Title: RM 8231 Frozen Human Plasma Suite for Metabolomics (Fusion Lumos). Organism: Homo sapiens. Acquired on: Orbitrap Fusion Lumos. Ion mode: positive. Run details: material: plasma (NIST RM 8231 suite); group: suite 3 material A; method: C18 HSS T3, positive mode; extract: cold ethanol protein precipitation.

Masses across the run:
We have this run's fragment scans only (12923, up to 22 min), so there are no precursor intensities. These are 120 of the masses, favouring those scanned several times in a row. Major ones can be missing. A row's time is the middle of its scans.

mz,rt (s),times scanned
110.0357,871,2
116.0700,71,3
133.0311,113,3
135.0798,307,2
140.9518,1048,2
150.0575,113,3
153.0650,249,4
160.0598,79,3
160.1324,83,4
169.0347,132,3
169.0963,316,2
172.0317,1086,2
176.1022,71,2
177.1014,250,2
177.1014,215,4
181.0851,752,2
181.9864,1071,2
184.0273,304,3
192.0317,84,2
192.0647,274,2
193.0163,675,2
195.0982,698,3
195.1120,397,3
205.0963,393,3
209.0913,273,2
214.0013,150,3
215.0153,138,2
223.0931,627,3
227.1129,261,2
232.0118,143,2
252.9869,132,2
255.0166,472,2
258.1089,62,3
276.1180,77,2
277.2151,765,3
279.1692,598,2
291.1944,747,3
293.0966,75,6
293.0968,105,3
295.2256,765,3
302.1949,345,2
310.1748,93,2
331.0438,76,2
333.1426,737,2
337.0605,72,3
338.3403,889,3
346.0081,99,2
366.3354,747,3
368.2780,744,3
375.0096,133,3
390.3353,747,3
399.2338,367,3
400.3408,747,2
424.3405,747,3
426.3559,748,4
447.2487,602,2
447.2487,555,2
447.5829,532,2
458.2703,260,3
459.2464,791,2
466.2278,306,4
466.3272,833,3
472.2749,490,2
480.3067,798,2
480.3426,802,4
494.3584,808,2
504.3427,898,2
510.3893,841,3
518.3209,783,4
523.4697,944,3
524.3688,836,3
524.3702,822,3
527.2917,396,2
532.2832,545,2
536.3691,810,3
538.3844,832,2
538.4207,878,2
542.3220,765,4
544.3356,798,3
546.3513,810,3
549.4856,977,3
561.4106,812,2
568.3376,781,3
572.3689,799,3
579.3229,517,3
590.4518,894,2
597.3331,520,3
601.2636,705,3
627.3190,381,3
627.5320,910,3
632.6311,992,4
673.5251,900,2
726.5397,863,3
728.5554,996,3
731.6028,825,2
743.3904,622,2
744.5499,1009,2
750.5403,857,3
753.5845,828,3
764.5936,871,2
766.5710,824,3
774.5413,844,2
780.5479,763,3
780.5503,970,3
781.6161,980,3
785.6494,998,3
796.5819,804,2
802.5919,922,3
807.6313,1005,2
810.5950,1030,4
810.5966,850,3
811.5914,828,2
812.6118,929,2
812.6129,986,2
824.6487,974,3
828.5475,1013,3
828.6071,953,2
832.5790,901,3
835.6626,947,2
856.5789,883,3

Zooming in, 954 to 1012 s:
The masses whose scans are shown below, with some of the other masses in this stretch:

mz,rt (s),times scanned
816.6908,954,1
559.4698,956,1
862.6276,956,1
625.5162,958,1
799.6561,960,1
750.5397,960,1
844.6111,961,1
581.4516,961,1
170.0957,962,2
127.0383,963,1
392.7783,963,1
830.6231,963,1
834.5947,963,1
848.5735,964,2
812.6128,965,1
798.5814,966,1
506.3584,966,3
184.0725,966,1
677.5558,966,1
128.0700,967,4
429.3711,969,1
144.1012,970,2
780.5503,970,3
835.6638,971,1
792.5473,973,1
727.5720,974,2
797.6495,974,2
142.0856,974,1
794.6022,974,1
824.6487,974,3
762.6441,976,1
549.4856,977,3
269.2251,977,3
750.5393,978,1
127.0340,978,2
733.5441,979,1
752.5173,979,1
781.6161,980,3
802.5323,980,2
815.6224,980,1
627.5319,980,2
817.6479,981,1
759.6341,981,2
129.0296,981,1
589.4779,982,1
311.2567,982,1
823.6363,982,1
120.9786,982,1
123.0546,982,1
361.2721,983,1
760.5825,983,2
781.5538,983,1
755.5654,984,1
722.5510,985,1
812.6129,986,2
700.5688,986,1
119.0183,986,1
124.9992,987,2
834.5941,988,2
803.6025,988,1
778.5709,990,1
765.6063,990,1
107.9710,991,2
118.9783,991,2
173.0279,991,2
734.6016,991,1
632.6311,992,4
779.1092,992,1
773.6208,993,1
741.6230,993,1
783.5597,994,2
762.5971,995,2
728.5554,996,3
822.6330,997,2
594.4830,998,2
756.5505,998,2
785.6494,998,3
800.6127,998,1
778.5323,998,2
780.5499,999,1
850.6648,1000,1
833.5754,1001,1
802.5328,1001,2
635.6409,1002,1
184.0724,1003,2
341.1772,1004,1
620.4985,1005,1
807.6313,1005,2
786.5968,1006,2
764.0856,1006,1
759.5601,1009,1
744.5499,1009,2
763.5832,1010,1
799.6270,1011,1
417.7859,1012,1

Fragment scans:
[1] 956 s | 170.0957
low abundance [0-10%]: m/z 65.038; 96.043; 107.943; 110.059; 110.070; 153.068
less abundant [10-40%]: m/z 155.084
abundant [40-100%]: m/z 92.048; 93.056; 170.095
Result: Composition C12H12N+; not identified further.

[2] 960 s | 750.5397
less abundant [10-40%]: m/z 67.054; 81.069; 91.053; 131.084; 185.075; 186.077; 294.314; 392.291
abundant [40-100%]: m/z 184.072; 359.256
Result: Composition C43H77NO7P+; not identified further. Likely class: Glycerophospholipids.

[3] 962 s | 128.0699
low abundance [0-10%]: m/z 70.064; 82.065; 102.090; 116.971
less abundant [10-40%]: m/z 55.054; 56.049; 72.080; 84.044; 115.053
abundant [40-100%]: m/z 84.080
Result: Composition C6H10NO2+; not identified further.

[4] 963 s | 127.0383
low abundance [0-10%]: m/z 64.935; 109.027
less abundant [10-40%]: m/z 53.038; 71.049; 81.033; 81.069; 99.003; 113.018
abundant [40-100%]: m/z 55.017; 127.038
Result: Composition C6H7O3+; not identified further.

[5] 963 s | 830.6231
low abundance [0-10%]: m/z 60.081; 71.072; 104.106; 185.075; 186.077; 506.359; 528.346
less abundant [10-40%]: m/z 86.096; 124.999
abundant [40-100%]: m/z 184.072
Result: Best ion formula, uncertain: C46H89NO9P+. Another ion of the same compound would help confirm this.

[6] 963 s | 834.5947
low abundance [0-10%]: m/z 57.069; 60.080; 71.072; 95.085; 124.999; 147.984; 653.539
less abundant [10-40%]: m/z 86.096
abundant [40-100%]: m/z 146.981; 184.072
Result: Fragments: 184.072 C5H15NO4P+, 124.999 C2H6O4P+, 86.096 C5H12N+. Lipid PC 40:6 (C48H84NO8P, [M+H]+); chains and positions are not fixed.

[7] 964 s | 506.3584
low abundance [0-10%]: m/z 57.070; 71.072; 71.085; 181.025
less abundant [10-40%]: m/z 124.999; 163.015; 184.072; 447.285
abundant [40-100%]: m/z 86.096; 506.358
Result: Composition C26H53NO6P+; not identified further.

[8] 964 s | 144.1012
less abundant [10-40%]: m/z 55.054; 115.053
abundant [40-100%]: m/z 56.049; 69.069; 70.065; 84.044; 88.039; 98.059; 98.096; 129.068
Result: Peaks explained: 98.096 C6H12N+, 98.059 C5H8NO+, 88.039 C3H6NO2+, 70.065 C4H8N+, 69.069 C5H9+, 56.049 C3H6N+. Composition C7H14NO2+; not identified further.

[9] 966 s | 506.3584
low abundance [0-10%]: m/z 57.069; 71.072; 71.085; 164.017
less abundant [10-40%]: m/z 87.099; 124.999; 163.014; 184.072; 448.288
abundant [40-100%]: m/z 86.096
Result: Composition C26H53NO6P+; not identified further. Likely class: Glycerophospholipids.

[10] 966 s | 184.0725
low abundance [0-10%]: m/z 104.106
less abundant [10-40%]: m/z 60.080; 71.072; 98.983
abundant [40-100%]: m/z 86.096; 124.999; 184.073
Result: Composition C5H15NO4P+; not identified further. May be an in-source fragment.

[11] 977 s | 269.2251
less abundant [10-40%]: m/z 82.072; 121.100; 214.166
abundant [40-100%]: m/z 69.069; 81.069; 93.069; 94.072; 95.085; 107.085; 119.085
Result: Best ion formula, uncertain: C20H29+.

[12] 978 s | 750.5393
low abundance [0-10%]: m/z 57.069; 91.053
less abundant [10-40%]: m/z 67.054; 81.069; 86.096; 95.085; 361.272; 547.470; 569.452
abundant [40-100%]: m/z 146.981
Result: Composition C43H77NO7P+; not identified further.

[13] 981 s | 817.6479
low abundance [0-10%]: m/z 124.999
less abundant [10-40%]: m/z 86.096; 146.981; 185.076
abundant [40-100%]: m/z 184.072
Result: Lipid PC 38:1 (C46H90NO8P, [M+H]+); chains and positions are not fixed. The selected precursor is its M+1 isotope peak.

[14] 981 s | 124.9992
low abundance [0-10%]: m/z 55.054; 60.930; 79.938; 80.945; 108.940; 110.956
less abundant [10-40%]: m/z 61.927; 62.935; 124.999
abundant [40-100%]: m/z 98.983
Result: Best ion formula, uncertain: C2H6O4P+. May be an in-source fragment.

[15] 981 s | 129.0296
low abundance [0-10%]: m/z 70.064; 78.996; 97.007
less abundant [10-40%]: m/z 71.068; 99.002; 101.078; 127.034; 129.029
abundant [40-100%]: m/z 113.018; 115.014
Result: Reads as magnesium adduct ion (MgC6H5N2+).

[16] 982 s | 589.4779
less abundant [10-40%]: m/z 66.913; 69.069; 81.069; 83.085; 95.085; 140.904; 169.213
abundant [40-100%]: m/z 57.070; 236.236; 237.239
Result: Best ion formula, uncertain: C35H66NaO5+. Some main peaks are unassigned, so the spectrum may be mixed.

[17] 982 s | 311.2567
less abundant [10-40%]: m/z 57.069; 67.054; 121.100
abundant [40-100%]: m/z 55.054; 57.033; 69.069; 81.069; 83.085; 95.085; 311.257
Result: Peaks explained: 69.069 C5H9+, 55.054 C4H7+. C19H35O3+; most likely C19H36O4 as [M+H-H2O]+. No structure assigned.

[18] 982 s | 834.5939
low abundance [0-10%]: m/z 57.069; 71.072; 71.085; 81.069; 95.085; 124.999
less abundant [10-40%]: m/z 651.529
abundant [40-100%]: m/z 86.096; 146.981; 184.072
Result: C46H86NNaO8P+; most likely C46H86NO8P as [M+Na]+. No structure assigned.

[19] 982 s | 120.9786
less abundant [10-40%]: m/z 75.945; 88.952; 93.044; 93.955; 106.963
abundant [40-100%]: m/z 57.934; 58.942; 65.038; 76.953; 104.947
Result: Reads as inorganic or metal-containing ion.

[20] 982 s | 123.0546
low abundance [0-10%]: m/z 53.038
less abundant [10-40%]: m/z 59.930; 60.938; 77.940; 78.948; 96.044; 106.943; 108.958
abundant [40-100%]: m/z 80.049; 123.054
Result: Losses from the precursor: HCN to 96.044, HNCO to 80.049. Nicotinamide, NC(=O)c1cccnc1; C6H6N2O, [M+H]+. No standard was run.

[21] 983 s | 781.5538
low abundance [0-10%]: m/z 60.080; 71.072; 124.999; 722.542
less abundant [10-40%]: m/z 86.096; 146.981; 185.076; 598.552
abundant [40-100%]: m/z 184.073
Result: Likely the lipid PC 36:5 (C44H78NO8P, [M+H]+). The selected precursor is its M+1 isotope peak.

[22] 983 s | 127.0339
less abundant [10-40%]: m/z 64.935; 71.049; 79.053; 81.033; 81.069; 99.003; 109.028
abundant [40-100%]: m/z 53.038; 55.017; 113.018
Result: Losses from the precursor: C2H4 to 99.003. Fragments with one fitting formula: 53.038 C4H5+. Formula: undetermined. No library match.

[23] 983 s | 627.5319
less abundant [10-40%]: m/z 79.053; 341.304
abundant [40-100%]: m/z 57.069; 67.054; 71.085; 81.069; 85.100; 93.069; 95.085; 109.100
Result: Peaks explained: 95.085 C7H11+, 57.069 C4H9+. Best ion formula, uncertain: C41H71O4+.

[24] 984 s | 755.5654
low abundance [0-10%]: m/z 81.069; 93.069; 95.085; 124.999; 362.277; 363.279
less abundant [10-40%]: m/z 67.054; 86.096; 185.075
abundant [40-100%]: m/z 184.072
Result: Fragments with one fitting formula: 95.085 C7H11+, 93.069 C7H9+, 86.096 C5H12N+, 81.069 C6H9+, 67.054 C5H7+. Ranked ion formulas (unconfirmed): C42H80N2O7P+ 0.33. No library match.

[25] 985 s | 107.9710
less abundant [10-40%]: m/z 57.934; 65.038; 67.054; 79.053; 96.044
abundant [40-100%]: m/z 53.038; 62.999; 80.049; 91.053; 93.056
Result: Formula: undetermined. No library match.

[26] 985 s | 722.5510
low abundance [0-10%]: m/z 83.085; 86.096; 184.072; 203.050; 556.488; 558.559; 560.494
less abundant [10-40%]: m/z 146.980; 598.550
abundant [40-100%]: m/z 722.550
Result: Fragments: 598.550 C38H73NNaO2+, 558.559 C38H72NO+, 203.050 C6H12NaO6+, 86.096 C5H12N+. A weak lead: HexCer 34:1;O2, C40H77NO8, [M+Na]+.

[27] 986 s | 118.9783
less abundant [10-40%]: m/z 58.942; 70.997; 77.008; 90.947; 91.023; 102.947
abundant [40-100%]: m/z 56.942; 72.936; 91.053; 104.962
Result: Reads as iron adduct ion (FeC2H7O2+).

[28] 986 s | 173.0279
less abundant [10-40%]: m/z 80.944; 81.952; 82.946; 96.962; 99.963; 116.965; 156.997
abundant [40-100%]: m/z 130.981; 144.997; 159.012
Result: Reads as inorganic or metal-containing ion. A better scan would help confirm this.

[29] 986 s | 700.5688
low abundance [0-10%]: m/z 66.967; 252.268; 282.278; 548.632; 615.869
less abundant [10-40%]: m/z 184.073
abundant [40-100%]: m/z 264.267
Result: Appears at about the same time as scan 26, and together they fit one molecule, C40H77NO8, as [M+Na]+ there and [M+H]+ here. Fragments: 282.278 C18H36NO+, 264.267 C18H34N+. HexCer 18:1;O2/16:0, C40H77NO8, [M+H]+; hexosylceramide by its class-specific fragments.

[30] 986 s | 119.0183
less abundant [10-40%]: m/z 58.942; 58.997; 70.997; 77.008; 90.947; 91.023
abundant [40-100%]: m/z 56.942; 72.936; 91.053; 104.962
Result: Reads as inorganic or metal-containing ion. A better scan would help confirm this.

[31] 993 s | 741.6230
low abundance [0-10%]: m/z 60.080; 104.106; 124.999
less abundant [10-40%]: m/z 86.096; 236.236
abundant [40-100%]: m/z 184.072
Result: Assigned product ions: 184.072 C5H15NO4P+, 86.096 C5H12N+. A weak lead: SM 38:1;O2, C43H87N2O6P, [M+H-H2O]+.

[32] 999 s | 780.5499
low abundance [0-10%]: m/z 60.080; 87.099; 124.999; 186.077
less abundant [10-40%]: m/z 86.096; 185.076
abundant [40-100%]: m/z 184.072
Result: Level 3: PC 36:5 | C44H78NO8P | [M+H]+.

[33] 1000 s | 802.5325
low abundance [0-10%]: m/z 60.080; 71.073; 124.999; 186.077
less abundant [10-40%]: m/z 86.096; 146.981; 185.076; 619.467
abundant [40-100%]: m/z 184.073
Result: Comes out with scan 32, and together they fit one molecule, C44H78NO8P, as [M+H]+ there and [M+Na]+ here. That would make the ion C44H78NNaO8P+.

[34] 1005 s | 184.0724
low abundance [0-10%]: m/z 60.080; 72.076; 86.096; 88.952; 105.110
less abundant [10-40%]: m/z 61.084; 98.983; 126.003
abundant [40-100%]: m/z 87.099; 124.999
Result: Losses from the precursor: C3H9N to 124.999. Composition C5H15NO4P+; not identified further. May be an in-source fragment. Some main peaks are unassigned, so the spectrum may be mixed.

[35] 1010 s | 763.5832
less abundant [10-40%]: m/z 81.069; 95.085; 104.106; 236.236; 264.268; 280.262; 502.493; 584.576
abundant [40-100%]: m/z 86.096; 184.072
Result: Fragments with one fitting formula: 104.106 C5H14NO+, 95.085 C7H11+, 86.096 C5H12N+, 81.069 C6H9+. Formula: undetermined. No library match.

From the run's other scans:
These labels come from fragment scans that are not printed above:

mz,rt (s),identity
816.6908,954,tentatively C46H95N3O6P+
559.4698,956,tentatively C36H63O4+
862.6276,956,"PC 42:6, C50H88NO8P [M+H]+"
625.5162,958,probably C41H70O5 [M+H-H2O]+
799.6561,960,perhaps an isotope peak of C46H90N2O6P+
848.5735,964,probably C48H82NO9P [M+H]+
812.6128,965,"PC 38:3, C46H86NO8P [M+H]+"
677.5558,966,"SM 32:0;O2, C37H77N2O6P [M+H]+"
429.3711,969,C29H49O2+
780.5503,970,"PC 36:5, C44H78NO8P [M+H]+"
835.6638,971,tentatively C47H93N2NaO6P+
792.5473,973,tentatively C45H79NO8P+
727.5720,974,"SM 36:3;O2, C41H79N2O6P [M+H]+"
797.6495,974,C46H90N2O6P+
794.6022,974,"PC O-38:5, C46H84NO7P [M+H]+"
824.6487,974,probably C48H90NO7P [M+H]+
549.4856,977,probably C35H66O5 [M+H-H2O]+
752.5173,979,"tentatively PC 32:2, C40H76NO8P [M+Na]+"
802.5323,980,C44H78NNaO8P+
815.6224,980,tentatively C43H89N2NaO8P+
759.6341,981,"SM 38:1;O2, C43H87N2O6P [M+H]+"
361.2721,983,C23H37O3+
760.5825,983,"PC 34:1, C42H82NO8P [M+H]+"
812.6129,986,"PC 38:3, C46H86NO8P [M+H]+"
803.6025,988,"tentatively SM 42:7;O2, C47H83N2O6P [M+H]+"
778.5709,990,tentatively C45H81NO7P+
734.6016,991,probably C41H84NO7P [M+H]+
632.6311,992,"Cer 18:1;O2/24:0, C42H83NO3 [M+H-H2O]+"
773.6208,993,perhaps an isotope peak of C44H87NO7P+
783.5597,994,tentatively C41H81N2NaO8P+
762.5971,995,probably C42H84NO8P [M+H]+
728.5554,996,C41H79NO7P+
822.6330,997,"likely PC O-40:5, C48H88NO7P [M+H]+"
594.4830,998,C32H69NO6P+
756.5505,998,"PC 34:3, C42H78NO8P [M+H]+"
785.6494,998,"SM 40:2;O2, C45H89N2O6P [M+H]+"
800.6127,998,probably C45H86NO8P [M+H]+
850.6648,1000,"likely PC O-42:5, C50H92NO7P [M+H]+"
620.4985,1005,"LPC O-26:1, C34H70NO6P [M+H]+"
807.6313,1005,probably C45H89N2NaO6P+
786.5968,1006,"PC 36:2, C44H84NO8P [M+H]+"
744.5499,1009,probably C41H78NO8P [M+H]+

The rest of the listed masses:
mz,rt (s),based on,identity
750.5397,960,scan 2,C43H77NO7P+
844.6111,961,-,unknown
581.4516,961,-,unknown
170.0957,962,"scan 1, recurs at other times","C12H12N+ (perhaps background, or a peak's tail)"
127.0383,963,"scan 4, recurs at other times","C6H7O3+ (perhaps background, or a peak's tail)"
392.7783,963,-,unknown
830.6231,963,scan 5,tentatively C46H89NO9P+
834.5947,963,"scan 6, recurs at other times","PC 40:6, C48H84NO8P [M+H]+ (perhaps background, or a peak's tail)"
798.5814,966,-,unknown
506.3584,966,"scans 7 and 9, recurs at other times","C26H53NO6P+ (perhaps background, or a peak's tail)"
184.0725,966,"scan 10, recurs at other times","C5H15NO4P+ (perhaps background, or a peak's tail)"
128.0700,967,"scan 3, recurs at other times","C6H10NO2+ (perhaps background, or a peak's tail)"
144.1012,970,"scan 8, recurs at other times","C7H14NO2+ (perhaps background, or a peak's tail)"
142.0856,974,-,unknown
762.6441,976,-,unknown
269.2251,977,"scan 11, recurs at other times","tentatively C20H29+ (perhaps background, or a peak's tail)"
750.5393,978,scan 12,C43H77NO7P+
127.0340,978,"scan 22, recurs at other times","unknown (perhaps background, or a peak's tail)"
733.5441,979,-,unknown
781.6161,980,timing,probably [M+Na]+ of the molecule that gives 759.6341 (SM 38:1;O2)
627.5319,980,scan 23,tentatively C41H71O4+
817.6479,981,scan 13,perhaps an isotope peak of C46H91NO8P+
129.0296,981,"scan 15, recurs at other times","probably a magnesium adduct ion (perhaps background, or a peak's tail)"
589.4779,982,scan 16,tentatively C35H66NaO5+ (the spectrum may be mixed)
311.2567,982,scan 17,probably C19H36O4 [M+H-H2O]+
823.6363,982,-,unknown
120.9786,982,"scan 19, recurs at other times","probably an inorganic or metal-containing ion (perhaps background, or a peak's tail)"
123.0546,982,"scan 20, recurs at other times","likely Nicotinamide, C6H6N2O [M+H]+ (perhaps background, or a peak's tail)"
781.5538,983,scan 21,perhaps an isotope peak of C44H79NO8P+
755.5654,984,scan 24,unknown
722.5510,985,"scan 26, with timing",probably [M+Na]+ of the molecule that gives 700.5688 (HexCer 18:1;O2/16:0)
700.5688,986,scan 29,"HexCer 18:1;O2/16:0, C40H77NO8 [M+H]+"
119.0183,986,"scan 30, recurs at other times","probably an inorganic or metal-containing ion (perhaps background, or a peak's tail)"
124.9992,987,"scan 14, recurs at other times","tentatively C2H6O4P+ (perhaps background, or a peak's tail)"
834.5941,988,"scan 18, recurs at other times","probably C46H86NO8P [M+Na]+ (perhaps background, or a peak's tail)"
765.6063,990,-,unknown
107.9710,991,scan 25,unknown
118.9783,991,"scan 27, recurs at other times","probably an iron adduct ion (perhaps background, or a peak's tail)"
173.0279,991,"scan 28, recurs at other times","probably an inorganic or metal-containing ion (perhaps background, or a peak's tail)"
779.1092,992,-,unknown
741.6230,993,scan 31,"tentatively SM 38:1;O2, C43H87N2O6P [M+H-H2O]+"
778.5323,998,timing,probably [M+Na]+ of the molecule that gives 756.5505 (PC 34:3)
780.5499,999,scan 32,"PC 36:5, C44H78NO8P [M+H]+"
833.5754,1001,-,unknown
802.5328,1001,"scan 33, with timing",probably [M+Na]+ of the molecule that gives 780.5499 (PC 36:5)
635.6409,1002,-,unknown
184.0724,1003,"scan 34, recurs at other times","probably C5H15NO4P+ (the spectrum may be mixed) (perhaps background, or a peak's tail)"
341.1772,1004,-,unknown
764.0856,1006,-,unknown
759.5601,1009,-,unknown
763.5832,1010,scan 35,unknown
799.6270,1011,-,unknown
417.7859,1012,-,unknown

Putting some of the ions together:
- At 981 s, 2 masses probably come from one molecule, SM 38:1;O2 (C43H87N2O6P): 759.6341 [M+H]+ and 781.6161 [M+Na]+.
- At 986 s, 2 masses probably come from one molecule, HexCer 18:1;O2/16:0 (C40H77NO8): 700.5688 [M+H]+ and 722.5510 [M+Na]+.
- At 998 s, 2 masses probably come from one molecule, PC 34:3 (C42H78NO8P): 756.5505 [M+H]+ and 778.5323 [M+Na]+.
- At 999 s, 2 masses probably come from one molecule, PC 36:5 (C44H78NO8P): 780.5499 [M+H]+ and 802.5328 [M+Na]+.